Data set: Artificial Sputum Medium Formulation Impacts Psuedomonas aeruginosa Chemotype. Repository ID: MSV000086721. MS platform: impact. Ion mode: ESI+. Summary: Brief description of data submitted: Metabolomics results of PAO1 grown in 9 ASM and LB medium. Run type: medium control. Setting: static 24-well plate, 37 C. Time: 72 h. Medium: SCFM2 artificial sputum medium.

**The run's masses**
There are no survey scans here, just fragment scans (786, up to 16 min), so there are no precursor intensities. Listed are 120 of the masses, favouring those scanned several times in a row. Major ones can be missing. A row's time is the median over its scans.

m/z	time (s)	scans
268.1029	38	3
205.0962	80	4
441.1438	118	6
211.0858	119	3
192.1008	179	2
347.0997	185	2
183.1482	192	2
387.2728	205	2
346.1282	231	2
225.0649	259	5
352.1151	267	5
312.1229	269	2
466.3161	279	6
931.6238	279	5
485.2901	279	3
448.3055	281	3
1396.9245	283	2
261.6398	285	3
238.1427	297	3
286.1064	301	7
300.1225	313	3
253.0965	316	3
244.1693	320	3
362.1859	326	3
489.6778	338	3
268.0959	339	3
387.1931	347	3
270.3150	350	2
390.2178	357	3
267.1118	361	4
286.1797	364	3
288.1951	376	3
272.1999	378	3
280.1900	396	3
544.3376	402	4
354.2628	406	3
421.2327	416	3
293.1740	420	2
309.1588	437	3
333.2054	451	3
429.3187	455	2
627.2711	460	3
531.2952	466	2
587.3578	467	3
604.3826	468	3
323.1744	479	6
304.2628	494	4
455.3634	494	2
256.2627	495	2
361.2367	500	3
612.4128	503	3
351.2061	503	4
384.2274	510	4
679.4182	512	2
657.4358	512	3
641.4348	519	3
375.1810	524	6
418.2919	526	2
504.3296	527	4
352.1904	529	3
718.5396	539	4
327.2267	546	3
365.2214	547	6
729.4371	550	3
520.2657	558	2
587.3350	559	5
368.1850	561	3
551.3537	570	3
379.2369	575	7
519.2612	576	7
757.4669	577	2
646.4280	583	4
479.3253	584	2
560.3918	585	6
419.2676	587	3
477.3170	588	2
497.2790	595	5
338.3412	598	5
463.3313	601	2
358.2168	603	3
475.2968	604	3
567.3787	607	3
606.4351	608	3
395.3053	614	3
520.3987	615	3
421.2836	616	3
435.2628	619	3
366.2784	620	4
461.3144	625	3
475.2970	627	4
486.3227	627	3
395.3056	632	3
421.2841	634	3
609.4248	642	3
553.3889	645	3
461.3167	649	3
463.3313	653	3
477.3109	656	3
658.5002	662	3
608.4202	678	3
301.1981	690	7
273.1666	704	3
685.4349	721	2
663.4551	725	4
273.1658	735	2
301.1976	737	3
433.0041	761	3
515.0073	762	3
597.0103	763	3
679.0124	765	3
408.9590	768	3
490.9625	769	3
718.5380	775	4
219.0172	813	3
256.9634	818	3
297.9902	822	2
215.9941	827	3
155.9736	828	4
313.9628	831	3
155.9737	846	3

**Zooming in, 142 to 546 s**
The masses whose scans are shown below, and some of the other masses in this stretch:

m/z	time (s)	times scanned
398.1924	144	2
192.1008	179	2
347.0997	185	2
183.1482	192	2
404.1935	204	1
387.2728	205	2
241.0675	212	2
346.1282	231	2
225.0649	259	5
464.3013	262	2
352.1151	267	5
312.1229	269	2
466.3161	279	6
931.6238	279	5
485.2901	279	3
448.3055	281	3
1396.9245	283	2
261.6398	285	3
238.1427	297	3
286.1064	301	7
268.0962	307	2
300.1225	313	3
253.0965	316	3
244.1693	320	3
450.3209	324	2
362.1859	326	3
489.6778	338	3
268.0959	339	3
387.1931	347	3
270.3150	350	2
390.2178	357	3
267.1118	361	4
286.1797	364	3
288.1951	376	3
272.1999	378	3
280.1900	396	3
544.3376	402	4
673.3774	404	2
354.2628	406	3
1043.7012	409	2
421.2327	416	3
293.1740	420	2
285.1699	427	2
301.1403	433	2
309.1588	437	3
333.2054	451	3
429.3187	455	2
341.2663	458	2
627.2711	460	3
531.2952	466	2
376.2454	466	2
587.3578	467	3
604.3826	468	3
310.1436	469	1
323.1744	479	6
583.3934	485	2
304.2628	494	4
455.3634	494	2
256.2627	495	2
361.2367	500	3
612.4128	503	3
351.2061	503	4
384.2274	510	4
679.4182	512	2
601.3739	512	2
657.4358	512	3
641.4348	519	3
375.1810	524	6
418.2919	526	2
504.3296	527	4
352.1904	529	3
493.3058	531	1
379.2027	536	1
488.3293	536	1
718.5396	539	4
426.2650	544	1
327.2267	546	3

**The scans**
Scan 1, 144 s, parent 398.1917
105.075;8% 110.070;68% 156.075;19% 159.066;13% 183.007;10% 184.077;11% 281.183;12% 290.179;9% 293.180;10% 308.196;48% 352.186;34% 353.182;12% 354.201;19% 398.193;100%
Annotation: Likely formula C18H27N3O7 ([M+H]+, ion C18H28N3O7+). This scan alone may not settle the call.
Chance of each structure for C18H27N3O7 [M+H]+: O=C(CCCCCCCCC(C(=O)O)C(=O)O)NC(Cc1cnc[nH]1)C(=O)O (in silico) 0.12; none of these 0.88
Annotated peaks: 398.193 = C18H28N3O7+ precursor; 354.201 = C17H28N3O5+ (CO2 lost); 352.186 = C17H26N3O5+ (CH2O2 lost); 308.196 = C16H26N3O3+ (C2H2O4 lost); 184.077 = C12H10NO+; 159.066 = C7H11O4+; 156.075 = C6H10N3O2+; 110.070 = C5H8N3+

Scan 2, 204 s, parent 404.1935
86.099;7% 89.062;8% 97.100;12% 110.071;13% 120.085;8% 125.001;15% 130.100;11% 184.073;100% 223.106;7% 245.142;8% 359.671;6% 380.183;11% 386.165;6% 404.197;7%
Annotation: By mass alone: 97.100 C7H13+. No confident formula. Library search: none.

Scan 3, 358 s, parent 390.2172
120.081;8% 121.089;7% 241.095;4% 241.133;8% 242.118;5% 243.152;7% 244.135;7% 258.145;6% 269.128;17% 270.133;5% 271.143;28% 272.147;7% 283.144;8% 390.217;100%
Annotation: Best ion formula, uncertain: C24H28N3O2+.
Chance of each structure for C24H27N3O2 [M+H]+: COC(=O)C1Cc2c([nH]c3ccccc23)C2(CCN(Cc3ccccc3)CC2)N1 0.14; none of these 0.86
Annotated peaks: 390.217 = C24H28N3O2+ precursor; 283.144 = C17H19N2O2+; 271.143 = C16H19N2O2+; 269.128 = C16H17N2O2+; 242.118 = C15H16NO2+; 241.133 = C15H17N2O+; 241.095 = C14H13N2O2+; 120.081 = C8H10N+

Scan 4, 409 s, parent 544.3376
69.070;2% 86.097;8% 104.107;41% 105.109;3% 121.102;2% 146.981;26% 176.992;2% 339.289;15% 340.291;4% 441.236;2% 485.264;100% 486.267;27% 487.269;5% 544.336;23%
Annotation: Tentative: LPC 18:1 (C26H52NO7P, [M+Na]+). Class: lysophosphatidylcholine.
Annotated peaks: 485.264 = C23H43NaO7P+ (C3H9N lost); 441.236 = C21H39NaO6P+; 146.981 = C2H5NaO4P+; 104.107 = C5H14NO+; 86.097 = C5H12N+

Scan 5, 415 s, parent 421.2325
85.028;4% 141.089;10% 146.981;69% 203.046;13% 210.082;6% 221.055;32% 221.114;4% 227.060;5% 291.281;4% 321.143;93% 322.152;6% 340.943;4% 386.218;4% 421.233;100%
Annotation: Likely formula C18H39O7P ([M+Na]+, ion C18H39NaO7P+). Class: Organic phosphoric acids and derivatives.
Chance of each structure for C18H39O7P [M+Na]+: Tri(butoxyethyl)phosphate, CCCCOCCOP(=O)(OCCOCCCC)OCCOCCCC 0.17; none of these 0.83
Annotated peaks: 421.233 = C18H39NaO7P+ precursor; 321.143 = C12H27NaO6P+; 146.981 = C2H5NaO4P+; 85.028 = C4H5O2+

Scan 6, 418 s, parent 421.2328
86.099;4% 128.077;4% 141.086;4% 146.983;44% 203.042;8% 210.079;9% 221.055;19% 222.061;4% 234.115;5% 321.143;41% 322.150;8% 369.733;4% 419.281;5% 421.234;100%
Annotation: Level 3: C18H39O7P | [M+Na]+ | Tri(butoxyethyl)phosphate or isomer | CCCCOCCOP(=O)(OCCOCCCC)OCCOCCCC.
Annotated peaks: 421.234 = C18H39NaO7P+ precursor; 321.143 = C12H27NaO6P+; 203.042 = C6H13NaO4P+

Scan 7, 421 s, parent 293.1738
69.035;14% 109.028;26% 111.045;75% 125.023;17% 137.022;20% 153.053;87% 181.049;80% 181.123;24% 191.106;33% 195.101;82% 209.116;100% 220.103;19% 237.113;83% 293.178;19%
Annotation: Likely formula C17H24O4 ([M+H]+, ion C17H25O4+).
Annotated peaks: 237.113 = C13H17O4+ (C4H8 lost); 209.116 = C12H17O3+ (C5H8O lost); 195.101 = C11H15O3+ (C6H10O lost); 191.106 = C12H15O2+; 181.123 = C11H17O2+; 181.049 = C9H9O4+; 153.053 = C8H9O3+; 137.022 = C7H5O3+; 125.023 = C6H5O3+; 111.045 = C6H7O2+; 109.028 = C6H5O2+

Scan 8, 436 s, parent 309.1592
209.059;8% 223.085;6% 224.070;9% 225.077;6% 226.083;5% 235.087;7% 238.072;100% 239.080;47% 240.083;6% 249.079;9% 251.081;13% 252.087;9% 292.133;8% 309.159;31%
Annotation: Likely formula C19H20N2O2 ([M+H]+, ion C19H21N2O2+). Class: Anthracenes.
Chance of each structure for C19H20N2O2 [M+H]+: 1-amino-4-(pentylamino)anthracene-9,10-dione, CCCCCNc1ccc(N)c2c1C(=O)c1ccccc1C2=O 0.07; CC(C)CCNc1ccc(N)c2c1C(=O)c1ccccc1C2=O (in silico) 0.05; none of these 0.88
Annotated peaks: 309.159 = C19H21N2O2+ precursor; 292.133 = C19H18NO2+ (NH3 lost); 251.081 = C15H11N2O2+ (C4H10 lost); 239.080 = C14H11N2O2+ (C5H10 lost); 235.087 = C15H11N2O+ (C4H10O lost); 224.070 = C14H10NO2+ (C5H11N lost); 223.085 = C14H11N2O+ (C5H10O lost); 209.059 = C14H9O2+

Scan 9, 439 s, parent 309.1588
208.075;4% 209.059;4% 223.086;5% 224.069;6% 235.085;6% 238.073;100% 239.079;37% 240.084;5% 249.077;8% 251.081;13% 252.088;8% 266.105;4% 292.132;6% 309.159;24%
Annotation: Likely formula C19H20N2O2 ([M+H]+, ion C19H21N2O2+). Class: Anthracenes.
Chance of each structure for C19H20N2O2 [M+H]+: 1-amino-4-(pentylamino)anthracene-9,10-dione, CCCCCNc1ccc(N)c2c1C(=O)c1ccccc1C2=O 0.07; CC(C)CCNc1ccc(N)c2c1C(=O)c1ccccc1C2=O (in silico) 0.05; none of these 0.88
Annotated peaks: 309.159 = C19H21N2O2+ precursor; 292.132 = C19H18NO2+ (NH3 lost); 251.081 = C15H11N2O2+ (C4H10 lost); 235.085 = C15H11N2O+ (C4H10O lost); 224.069 = C14H10NO2+ (C5H11N lost); 223.086 = C14H11N2O+ (C5H10O lost); 208.075 = C14H10NO+

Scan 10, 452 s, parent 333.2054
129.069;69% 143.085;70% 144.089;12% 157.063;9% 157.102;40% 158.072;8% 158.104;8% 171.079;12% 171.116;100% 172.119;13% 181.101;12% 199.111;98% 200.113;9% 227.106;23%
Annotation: Likely formula C20H28O4 ([M+H]+, ion C20H29O4+).
Annotated peaks: 199.111 = C14H15O+; 181.101 = C14H13+; 171.116 = C13H15+; 171.079 = C12H11O+; 157.102 = C12H13+; 157.063 = C11H9O+; 143.085 = C11H11+; 129.069 = C10H9+

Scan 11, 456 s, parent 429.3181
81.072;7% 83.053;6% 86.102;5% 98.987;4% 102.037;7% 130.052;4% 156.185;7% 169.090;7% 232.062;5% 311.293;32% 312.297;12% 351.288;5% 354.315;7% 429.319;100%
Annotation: No confident formula. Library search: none.

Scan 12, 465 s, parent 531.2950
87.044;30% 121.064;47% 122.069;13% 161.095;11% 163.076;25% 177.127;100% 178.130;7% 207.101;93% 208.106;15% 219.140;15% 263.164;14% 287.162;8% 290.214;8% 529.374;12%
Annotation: [M+H]+ of C30H42O8; best candidate, uncertain: Cc1cc(CCC(=O)OCCOCCOCCOC(=O)CCc2cc(C)c(O)c(C(C)(C)C)c2)ccc1O. Class: Benzene and substituted derivatives.
Chance of each structure for C30H42O8 [M+H]+: Cc1cc(CCC(=O)OCCOCCOCCOC(=O)CCc2cc(C)c(O)c(C(C)(C)C)c2)ccc1O 0.66; none of these 0.34
Annotated peaks: 287.162 = C18H23O3+; 263.164 = C16H23O3+; 207.101 = C12H15O3+; 177.127 = C12H17O+; 163.076 = C10H11O2+; 161.095 = C11H13O+; 121.064 = C8H9O+; 87.044 = C4H7O2+

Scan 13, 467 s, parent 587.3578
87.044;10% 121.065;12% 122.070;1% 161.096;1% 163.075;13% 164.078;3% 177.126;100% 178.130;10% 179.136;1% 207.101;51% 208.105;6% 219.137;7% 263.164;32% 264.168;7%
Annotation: [M+H]+ of C34H50O8; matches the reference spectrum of Cc1cc(CCC(=O)OCCOCCOCCOC(=O)CCc2cc(C)c(O)c(C(C)(C)C)c2)cc(C(C)(C)C)c1O. A positional isomer or stereoisomer could give the same spectrum.
Annotated peaks: 263.164 = C16H23O3+; 219.137 = C14H19O2+; 207.101 = C12H15O3+; 177.126 = C12H17O+; 163.075 = C10H11O2+; 121.065 = C8H9O+; 87.044 = C4H7O2+

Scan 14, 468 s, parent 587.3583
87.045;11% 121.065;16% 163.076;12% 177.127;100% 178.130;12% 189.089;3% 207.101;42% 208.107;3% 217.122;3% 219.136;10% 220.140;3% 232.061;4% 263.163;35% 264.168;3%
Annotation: [M+H]+ of C34H50O8; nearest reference Cc1cc(CCC(=O)OCCOCCOCCOC(=O)CCc2cc(C)c(O)c(C(C)(C)C)c2)cc(C(C)(C)C)c1O, or a close isomer.
Annotated peaks: 263.163 = C16H23O3+; 219.136 = C14H19O2+; 207.101 = C12H15O3+; 177.127 = C12H17O+; 163.076 = C10H11O2+; 121.065 = C8H9O+; 87.045 = C4H7O2+

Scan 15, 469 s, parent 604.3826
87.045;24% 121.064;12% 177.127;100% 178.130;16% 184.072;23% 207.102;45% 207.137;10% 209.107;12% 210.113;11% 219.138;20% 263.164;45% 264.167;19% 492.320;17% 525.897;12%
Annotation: Comes out with scan 13, and together they fit one molecule, C34H50O8, as [M+H]+ there and [M+NH4]+ here. [M+NH4]+ of C34H50O8; best candidate, uncertain: Cc1cc(CCC(=O)OCCOCCOCCOC(=O)CCc2cc(C)c(O)c(C(C)(C)C)c2)cc(C(C)(C)C)c1O. Class: Benzene and substituted derivatives.
Chance of each structure for C34H50O8 [M+NH4]+: Cc1cc(CCC(=O)OCCOCCOCCOC(=O)CCc2cc(C)c(O)c(C(C)(C)C)c2)cc(C(C)(C)C)c1O 0.51; none of these 0.49
Annotated peaks: 263.164 = C16H23O3+; 219.138 = C14H19O2+; 210.113 = C11H16NO3+; 207.137 = C13H19O2+; 207.102 = C12H15O3+; 177.127 = C12H17O+; 121.064 = C8H9O+; 87.045 = C4H7O2+

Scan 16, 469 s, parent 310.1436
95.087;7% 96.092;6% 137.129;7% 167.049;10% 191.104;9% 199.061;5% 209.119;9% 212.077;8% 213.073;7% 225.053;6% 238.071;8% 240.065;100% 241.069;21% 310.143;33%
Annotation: Likely formula C19H19NO3 ([M+H]+, ion C19H20NO3+).
Annotated peaks: 310.143 = C19H20NO3+ precursor; 240.065 = C14H10NO3+ (C5H10 lost); 225.053 = C14H9O3+ (C5H11N lost); 167.049 = C12H7O+; 95.087 = C7H11+

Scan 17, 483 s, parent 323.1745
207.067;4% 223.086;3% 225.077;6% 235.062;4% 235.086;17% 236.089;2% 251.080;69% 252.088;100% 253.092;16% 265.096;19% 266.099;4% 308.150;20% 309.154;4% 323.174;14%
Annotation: Composition C20H23N2O2+; not identified further. Class: Anthracenes.
Annotated peaks: 323.174 = C20H23N2O2+ precursor; 265.096 = C16H13N2O2+ (C4H10 lost); 251.080 = C15H11N2O2+ (C5H12 lost); 235.086 = C15H11N2O+ (C5H12O lost)

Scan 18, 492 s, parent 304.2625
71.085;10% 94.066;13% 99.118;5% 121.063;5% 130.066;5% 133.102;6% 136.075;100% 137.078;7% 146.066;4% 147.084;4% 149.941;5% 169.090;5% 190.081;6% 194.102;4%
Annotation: Composition C20H34NO+; not identified further. Possibly formed in the source.
Annotated peaks: 136.075 = C8H10NO+; 133.102 = C10H13+; 130.066 = C9H8N+; 121.063 = C8H9O+; 94.066 = C6H8N+; 71.085 = C5H11+

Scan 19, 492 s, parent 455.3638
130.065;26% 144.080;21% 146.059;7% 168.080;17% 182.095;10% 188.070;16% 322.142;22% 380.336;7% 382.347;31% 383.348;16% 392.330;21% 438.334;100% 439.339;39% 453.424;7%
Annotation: Likely formula C29H46N2O2 ([M+H]+, ion C29H47N2O2+).
Chance of each structure for C29H46N2O2 [M+H]+: CCCCCCCCCCCCCCCCCC1NC(C(=O)O)Cc2c1[nH]c1ccccc21 (in silico) 0.20; none of these 0.80
Annotated peaks: 438.334 = C29H44NO2+ (NH3 lost); 392.330 = C28H42N+ (CH5NO2 lost); 382.347 = C27H44N+ (C2H3NO2 lost); 188.070 = C11H10NO2+; 182.095 = C13H12N+; 168.080 = C12H10N+; 146.059 = C9H8NO+; 144.080 = C10H10N+; 130.065 = C9H8N+

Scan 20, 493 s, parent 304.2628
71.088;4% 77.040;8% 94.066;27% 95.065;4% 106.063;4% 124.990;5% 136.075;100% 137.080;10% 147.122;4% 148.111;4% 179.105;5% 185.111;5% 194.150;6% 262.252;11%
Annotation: Best ion formula, uncertain: C20H34NO+. Possibly formed in the source.
Annotated peaks: 262.252 = C18H32N+ (C2H2O lost); 148.111 = C10H14N+; 136.075 = C8H10NO+; 94.066 = C6H8N+; 77.040 = C6H5+

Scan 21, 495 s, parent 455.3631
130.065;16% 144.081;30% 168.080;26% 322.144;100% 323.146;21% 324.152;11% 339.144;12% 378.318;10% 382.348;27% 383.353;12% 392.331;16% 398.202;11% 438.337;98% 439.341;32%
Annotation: Likely formula C29H46N2O2 ([M+H]+, ion C29H47N2O2+). This scan alone may not settle the call.
Chance of each structure for C29H46N2O2 [M+H]+: CCCCCCCCCCCCCCCCCC1NC(C(=O)O)Cc2c1[nH]c1ccccc21 (in silico) 0.18; none of these 0.82
Annotated peaks: 438.337 = C29H44NO2+ (NH3 lost); 392.331 = C28H42N+ (CH5NO2 lost); 382.348 = C27H44N+ (C2H3NO2 lost); 168.080 = C12H10N+; 144.081 = C10H10N+; 130.065 = C9H8N+

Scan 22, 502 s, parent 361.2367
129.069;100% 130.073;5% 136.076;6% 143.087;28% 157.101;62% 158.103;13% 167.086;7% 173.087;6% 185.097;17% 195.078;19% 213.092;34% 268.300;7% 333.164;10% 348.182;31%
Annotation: Composition C22H33O4+; not identified further.
Annotated peaks: 195.078 = C14H11O+; 185.097 = C13H13O+; 167.086 = C13H11+; 157.101 = C12H13+; 143.087 = C11H11+; 129.069 = C10H9+

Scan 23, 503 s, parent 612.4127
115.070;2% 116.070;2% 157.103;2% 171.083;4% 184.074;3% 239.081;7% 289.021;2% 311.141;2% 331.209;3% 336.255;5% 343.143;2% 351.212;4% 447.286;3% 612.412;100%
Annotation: By mass alone: 116.070 C5H10NO2+. No confident formula. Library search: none.

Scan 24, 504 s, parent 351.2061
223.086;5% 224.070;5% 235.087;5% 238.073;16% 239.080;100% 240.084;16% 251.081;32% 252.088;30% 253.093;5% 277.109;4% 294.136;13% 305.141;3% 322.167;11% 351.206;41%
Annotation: [M+H]+ of C22H26N2O2; probably 1,4-Bis(butylamino)anthracene-9,10-dione, CCCCNc1ccc(NCCCC)c2c1C(=O)c1ccccc1C2=O or a near isomer. Class: Anthracenes.
Chance of each structure for C22H26N2O2 [M+H]+: 1,4-Bis(butylamino)anthracene-9,10-dione, CCCCNc1ccc(NCCCC)c2c1C(=O)c1ccccc1C2=O 0.18; 1-amino-4-(octylamino)anthracene-9,10-dione, CCCCCCCCNc1ccc(N)c2c1C(=O)c1ccccc1C2=O 0.16; none of these 0.66
Annotated peaks: 351.206 = C22H27N2O2+ precursor; 251.081 = C15H11N2O2+; 239.080 = C14H11N2O2+; 235.087 = C15H11N2O+; 224.070 = C14H10NO2+; 223.086 = C14H11N2O+

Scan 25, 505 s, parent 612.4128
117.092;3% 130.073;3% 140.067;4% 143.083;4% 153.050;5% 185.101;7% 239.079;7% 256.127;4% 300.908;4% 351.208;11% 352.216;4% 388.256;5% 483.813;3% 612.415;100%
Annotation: By mass alone: 117.092 C6H13O2+. No confident formula. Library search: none.

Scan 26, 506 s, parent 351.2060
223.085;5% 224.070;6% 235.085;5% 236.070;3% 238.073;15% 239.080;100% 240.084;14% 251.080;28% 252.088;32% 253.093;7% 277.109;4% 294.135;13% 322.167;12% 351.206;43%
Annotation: [M+H]+ of C22H26N2O2; probably 1,4-Bis(butylamino)anthracene-9,10-dione, CCCCNc1ccc(NCCCC)c2c1C(=O)c1ccccc1C2=O or a near isomer. Class: Anthracenes.
Chance of each structure for C22H26N2O2 [M+H]+: 1,4-Bis(butylamino)anthracene-9,10-dione, CCCCNc1ccc(NCCCC)c2c1C(=O)c1ccccc1C2=O 0.18; 1-amino-4-(octylamino)anthracene-9,10-dione, CCCCCCCCNc1ccc(N)c2c1C(=O)c1ccccc1C2=O 0.16; none of these 0.66
Annotated peaks: 351.206 = C22H27N2O2+ precursor; 251.080 = C15H11N2O2+; 239.080 = C14H11N2O2+; 235.085 = C15H11N2O+; 224.070 = C14H10NO2+; 223.085 = C14H11N2O+

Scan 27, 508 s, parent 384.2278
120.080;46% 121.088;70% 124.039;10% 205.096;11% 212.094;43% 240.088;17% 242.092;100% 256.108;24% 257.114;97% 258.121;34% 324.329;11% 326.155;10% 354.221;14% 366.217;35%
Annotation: Mass differences fit H2O to 366.217. Tentative formulas, best first: C22H30N3O3+ 0.72. If right, neutral C22H29N3O3, [M+H]+. Under C22H30N3O3+: peaks explained: 366.217 C22H28N3O2+, 258.121 C14H16N3O2+, 256.108 C14H14N3O2+, 242.092 C13H12N3O2+, 205.096 C11H13N2O2+, 124.039 C6H6NO2+, 120.080 C8H10N+. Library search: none.

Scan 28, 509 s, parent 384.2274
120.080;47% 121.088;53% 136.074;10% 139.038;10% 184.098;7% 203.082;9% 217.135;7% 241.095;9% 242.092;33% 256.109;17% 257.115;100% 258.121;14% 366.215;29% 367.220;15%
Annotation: Mass differences fit H2O to 366.215. Tentative formulas, best first: C22H30N3O3+ 0.84. If right, neutral C22H29N3O3, [M+H]+. Under C22H30N3O3+: assigned ions: 366.215 C22H28N3O2+, 257.115 C16H17O3+, 242.092 C13H12N3O2+, 241.095 C14H13N2O2+, 217.135 C13H17N2O+, 203.082 C11H11N2O2+, 139.038 C7H7O3+, 136.074 C8H10NO+, 120.080 C8H10N+. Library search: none.

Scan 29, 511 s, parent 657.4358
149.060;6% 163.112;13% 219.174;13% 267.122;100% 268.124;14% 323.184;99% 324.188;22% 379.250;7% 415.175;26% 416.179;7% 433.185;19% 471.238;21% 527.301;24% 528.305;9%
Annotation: [M+H]+ of C39H60O8; best candidate, uncertain: CC(C)(C)c1cc(CCC(=O)OCC(CO)(CO)COC(=O)CCc2cc(C(C)(C)C)c(O)c(C(C)(C)C)c2)cc(C(C)(C)C)c1O. Class: Benzene and substituted derivatives.
Chance of each structure for C39H60O8 [M+H]+: CC(C)(C)c1cc(CCC(=O)OCC(CO)(CO)COC(=O)CCc2cc(C(C)(C)C)c(O)c(C(C)(C)C)c2)cc(C(C)(C)C)c1O 0.65; CC(C)(C)c1cc(CCC(=O)OCC(C)(COC(=O)CCc2cc(C(C)(C)C)c(O)c(C(C)(C)C)c2)C(O)O)cc(C(C)(C)C)c1O 0.07; none of these 0.28
Annotated peaks: 527.301 = C31H43O7+; 471.238 = C27H35O7+; 433.185 = C23H29O8+; 415.175 = C23H27O7+; 379.250 = C22H35O5+; 323.184 = C18H27O5+; 267.122 = C14H19O5+; 219.174 = C15H23O+; 163.112 = C11H15O+; 149.060 = C9H9O2+

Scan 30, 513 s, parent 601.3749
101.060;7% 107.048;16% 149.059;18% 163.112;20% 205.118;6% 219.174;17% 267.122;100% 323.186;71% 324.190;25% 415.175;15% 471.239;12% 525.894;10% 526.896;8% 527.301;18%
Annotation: Likely formula C35H52O8 ([M+H]+, ion C35H53O8+).
Chance of each structure for C35H52O8 [M+H]+: CC(C)(C)c1cc(CCC(=O)OCC(CO)(CO)COC(=O)CCc2cc(C(C)(C)C)c(O)c(C(C)(C)C)c2)ccc1O (in silico) 0.12; none of these 0.88
Annotated peaks: 527.301 = C31H43O7+ (C4H10O lost); 471.239 = C27H35O7+; 415.175 = C23H27O7+; 323.186 = C18H27O5+; 267.122 = C14H19O5+; 219.174 = C15H23O+; 163.112 = C11H15O+; 149.059 = C9H9O2+; 107.048 = C7H7O+; 101.060 = C5H9O2+

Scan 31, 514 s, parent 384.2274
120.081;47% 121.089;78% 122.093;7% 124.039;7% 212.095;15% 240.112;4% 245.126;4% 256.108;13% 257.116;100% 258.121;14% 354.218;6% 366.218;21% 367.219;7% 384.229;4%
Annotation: Mass differences fit H2O to 366.218. Tentative formulas, best first: C22H30N3O3+ 0.82. If right, neutral C22H29N3O3, [M+H]+. Under C22H30N3O3+: fragments: 366.218 C22H28N3O2+, 354.218 C21H28N3O2+, 257.116 C16H17O3+, 245.126 C14H17N2O2+, 240.112 C14H14N3O+, 124.039 C6H6NO2+, 120.081 C8H10N+. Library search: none.

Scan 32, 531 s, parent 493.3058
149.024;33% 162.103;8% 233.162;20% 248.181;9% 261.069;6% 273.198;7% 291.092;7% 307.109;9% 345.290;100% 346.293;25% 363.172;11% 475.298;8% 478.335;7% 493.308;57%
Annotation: Likely formula C30H40N2O4 ([M+H]+, ion C30H41N2O4+). This scan alone may not settle the call.
Annotated peaks: 493.308 = C30H41N2O4+ precursor; 475.298 = C30H39N2O3+ (H2O lost); 363.172 = C22H23N2O3+; 345.290 = C22H37N2O+; 307.109 = C18H15N2O3+; 233.162 = C14H21N2O+; 149.024 = C8H5O3+

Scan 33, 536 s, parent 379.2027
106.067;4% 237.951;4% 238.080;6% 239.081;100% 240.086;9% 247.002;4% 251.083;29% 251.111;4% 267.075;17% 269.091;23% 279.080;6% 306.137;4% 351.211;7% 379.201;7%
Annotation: Best ion formula, uncertain: C23H27N2O3+.
Annotated peaks: 379.201 = C23H27N2O3+ precursor; 269.091 = C15H13N2O3+; 267.075 = C15H11N2O3+; 251.083 = C20H11+; 239.081 = C14H11N2O2+

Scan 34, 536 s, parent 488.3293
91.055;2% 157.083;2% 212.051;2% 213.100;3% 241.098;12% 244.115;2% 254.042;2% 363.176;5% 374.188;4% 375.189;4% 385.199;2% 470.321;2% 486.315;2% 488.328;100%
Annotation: Mass differences fit H2O to 470.321. By mass alone: 91.055 C7H7+. No confident formula. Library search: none.

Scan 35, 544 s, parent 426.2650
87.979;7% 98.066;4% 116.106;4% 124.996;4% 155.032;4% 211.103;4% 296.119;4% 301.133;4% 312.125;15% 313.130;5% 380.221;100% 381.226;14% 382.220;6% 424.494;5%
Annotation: Mass differences fit C2H6O to 380.221. Tentative formulas, best first: C23H40NO4S+ 0.18. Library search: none.

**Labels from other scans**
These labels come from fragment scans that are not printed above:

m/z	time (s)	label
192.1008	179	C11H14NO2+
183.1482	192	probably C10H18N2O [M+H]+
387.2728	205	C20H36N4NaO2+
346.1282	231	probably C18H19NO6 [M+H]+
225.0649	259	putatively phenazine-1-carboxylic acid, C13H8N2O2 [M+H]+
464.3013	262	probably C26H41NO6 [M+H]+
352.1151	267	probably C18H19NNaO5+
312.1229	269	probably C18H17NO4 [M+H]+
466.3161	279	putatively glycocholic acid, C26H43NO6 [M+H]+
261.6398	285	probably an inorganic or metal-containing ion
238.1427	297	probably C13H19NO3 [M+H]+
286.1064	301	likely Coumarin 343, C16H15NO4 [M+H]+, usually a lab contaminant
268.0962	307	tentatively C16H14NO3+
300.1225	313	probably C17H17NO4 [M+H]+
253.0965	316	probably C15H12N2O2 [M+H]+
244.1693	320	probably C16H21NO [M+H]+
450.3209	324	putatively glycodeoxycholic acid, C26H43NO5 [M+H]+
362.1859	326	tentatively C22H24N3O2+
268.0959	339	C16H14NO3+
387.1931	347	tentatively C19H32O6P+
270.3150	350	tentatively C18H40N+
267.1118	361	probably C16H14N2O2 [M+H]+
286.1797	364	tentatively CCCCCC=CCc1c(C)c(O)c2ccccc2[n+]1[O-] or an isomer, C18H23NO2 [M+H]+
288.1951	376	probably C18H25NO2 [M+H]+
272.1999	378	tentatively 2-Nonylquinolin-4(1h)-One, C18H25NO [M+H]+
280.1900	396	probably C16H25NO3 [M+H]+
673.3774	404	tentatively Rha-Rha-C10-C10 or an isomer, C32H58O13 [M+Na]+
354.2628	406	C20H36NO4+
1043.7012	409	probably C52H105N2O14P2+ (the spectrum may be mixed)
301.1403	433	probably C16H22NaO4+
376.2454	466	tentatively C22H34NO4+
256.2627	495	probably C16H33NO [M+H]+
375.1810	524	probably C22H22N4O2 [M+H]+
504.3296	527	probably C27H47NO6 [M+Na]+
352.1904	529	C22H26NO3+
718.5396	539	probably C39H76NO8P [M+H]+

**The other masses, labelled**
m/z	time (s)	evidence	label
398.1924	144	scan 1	probably C18H27N3O7 [M+H]+
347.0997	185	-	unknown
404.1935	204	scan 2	unknown
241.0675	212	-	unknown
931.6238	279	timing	probably [2M+H]+ of the molecule that gives 466.3161 (putatively glycocholic acid)
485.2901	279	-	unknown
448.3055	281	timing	probably [M+H-H2O]+ of the molecule that gives 466.3161 (putatively glycocholic acid)
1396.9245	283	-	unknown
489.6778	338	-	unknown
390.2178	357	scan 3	tentatively C24H28N3O2+
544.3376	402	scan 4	tentatively LPC 18:1 or an isomer, C26H52NO7P [M+Na]+
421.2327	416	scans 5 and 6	tentatively Tri(butoxyethyl)phosphate or an isomer, C18H39O7P [M+Na]+, usually a lab contaminant
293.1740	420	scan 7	probably C17H24O4 [M+H]+
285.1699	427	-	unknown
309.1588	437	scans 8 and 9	probably C19H20N2O2 [M+H]+
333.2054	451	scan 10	probably C20H28O4 [M+H]+
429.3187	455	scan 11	unknown
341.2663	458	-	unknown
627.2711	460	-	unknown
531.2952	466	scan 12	tentatively Cc1cc(CCC(=O)OCCOCCOCCOC(=O)CCc2cc(C)c(O)c(C(C)(C)C)c2)ccc1O, C30H42O8 [M+H]+, usually a lab contaminant
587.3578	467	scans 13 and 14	putatively Cc1cc(CCC(=O)OCCOCCOCCOC(=O)CCc2cc(C)c(O)c(C(C)(C)C)c2)cc(C(C)(C)C)c1O, C34H50O8 [M+H]+, usually a lab contaminant
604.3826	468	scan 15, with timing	probably [M+NH4]+ of the molecule that gives 587.3578 (C34H50O8), usually a lab contaminant
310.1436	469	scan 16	probably C19H19NO3 [M+H]+
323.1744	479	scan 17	C20H23N2O2+
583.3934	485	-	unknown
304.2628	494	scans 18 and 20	C20H34NO+
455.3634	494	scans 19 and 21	probably C29H46N2O2 [M+H]+
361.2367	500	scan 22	C22H33O4+
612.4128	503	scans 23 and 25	unknown
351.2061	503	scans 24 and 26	likely 1,4-Bis(butylamino)anthracene-9,10-dione or an isomer, C22H26N2O2 [M+H]+, usually a lab contaminant
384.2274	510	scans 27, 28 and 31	unknown
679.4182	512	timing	probably [M+Na]+ of the molecule that gives 657.4358 (C39H60O8), usually a lab contaminant
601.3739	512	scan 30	probably C35H52O8 [M+H]+
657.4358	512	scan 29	tentatively CC(C)(C)c1cc(CCC(=O)OCC(CO)(CO)COC(=O)CCc2cc(C(C)(C)C)c(O)c(C(C)(C)C)c2)cc(C(C)(C)C)c1O, C39H60O8 [M+H]+, usually a lab contaminant
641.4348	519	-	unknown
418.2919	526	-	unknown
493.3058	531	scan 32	probably C30H40N2O4 [M+H]+
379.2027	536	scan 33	tentatively C23H27N2O3+
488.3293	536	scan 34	unknown
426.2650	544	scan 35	unknown
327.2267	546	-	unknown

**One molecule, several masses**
- At 279 s, 3 masses probably come from one molecule, putatively glycocholic acid (C26H43NO6): 466.3161 [M+H]+, 448.3055 [M+H-H2O]+ and 931.6238 [2M+H]+.
- At 467 s, 2 masses probably come from one molecule, putatively Cc1cc(CCC(=O)OCCOCCOCCOC(=O)CCc2cc(C)c(O)c(C(C)(C)C)c2)cc(C(C)(C)C)c1O (C34H50O8), usually a lab contaminant: 587.3578 [M+H]+ and 604.3826 [M+NH4]+.
- At 512 s, 2 masses probably come from one molecule, tentatively CC(C)(C)c1cc(CCC(=O)OCC(CO)(CO)COC(=O)CCc2cc(C(C)(C)C)c(O)c(C(C)(C)C)c2)cc(C(C)(C)C)c1O (C39H60O8), usually a lab contaminant: 657.4358 [M+H]+ and 679.4182 [M+Na]+.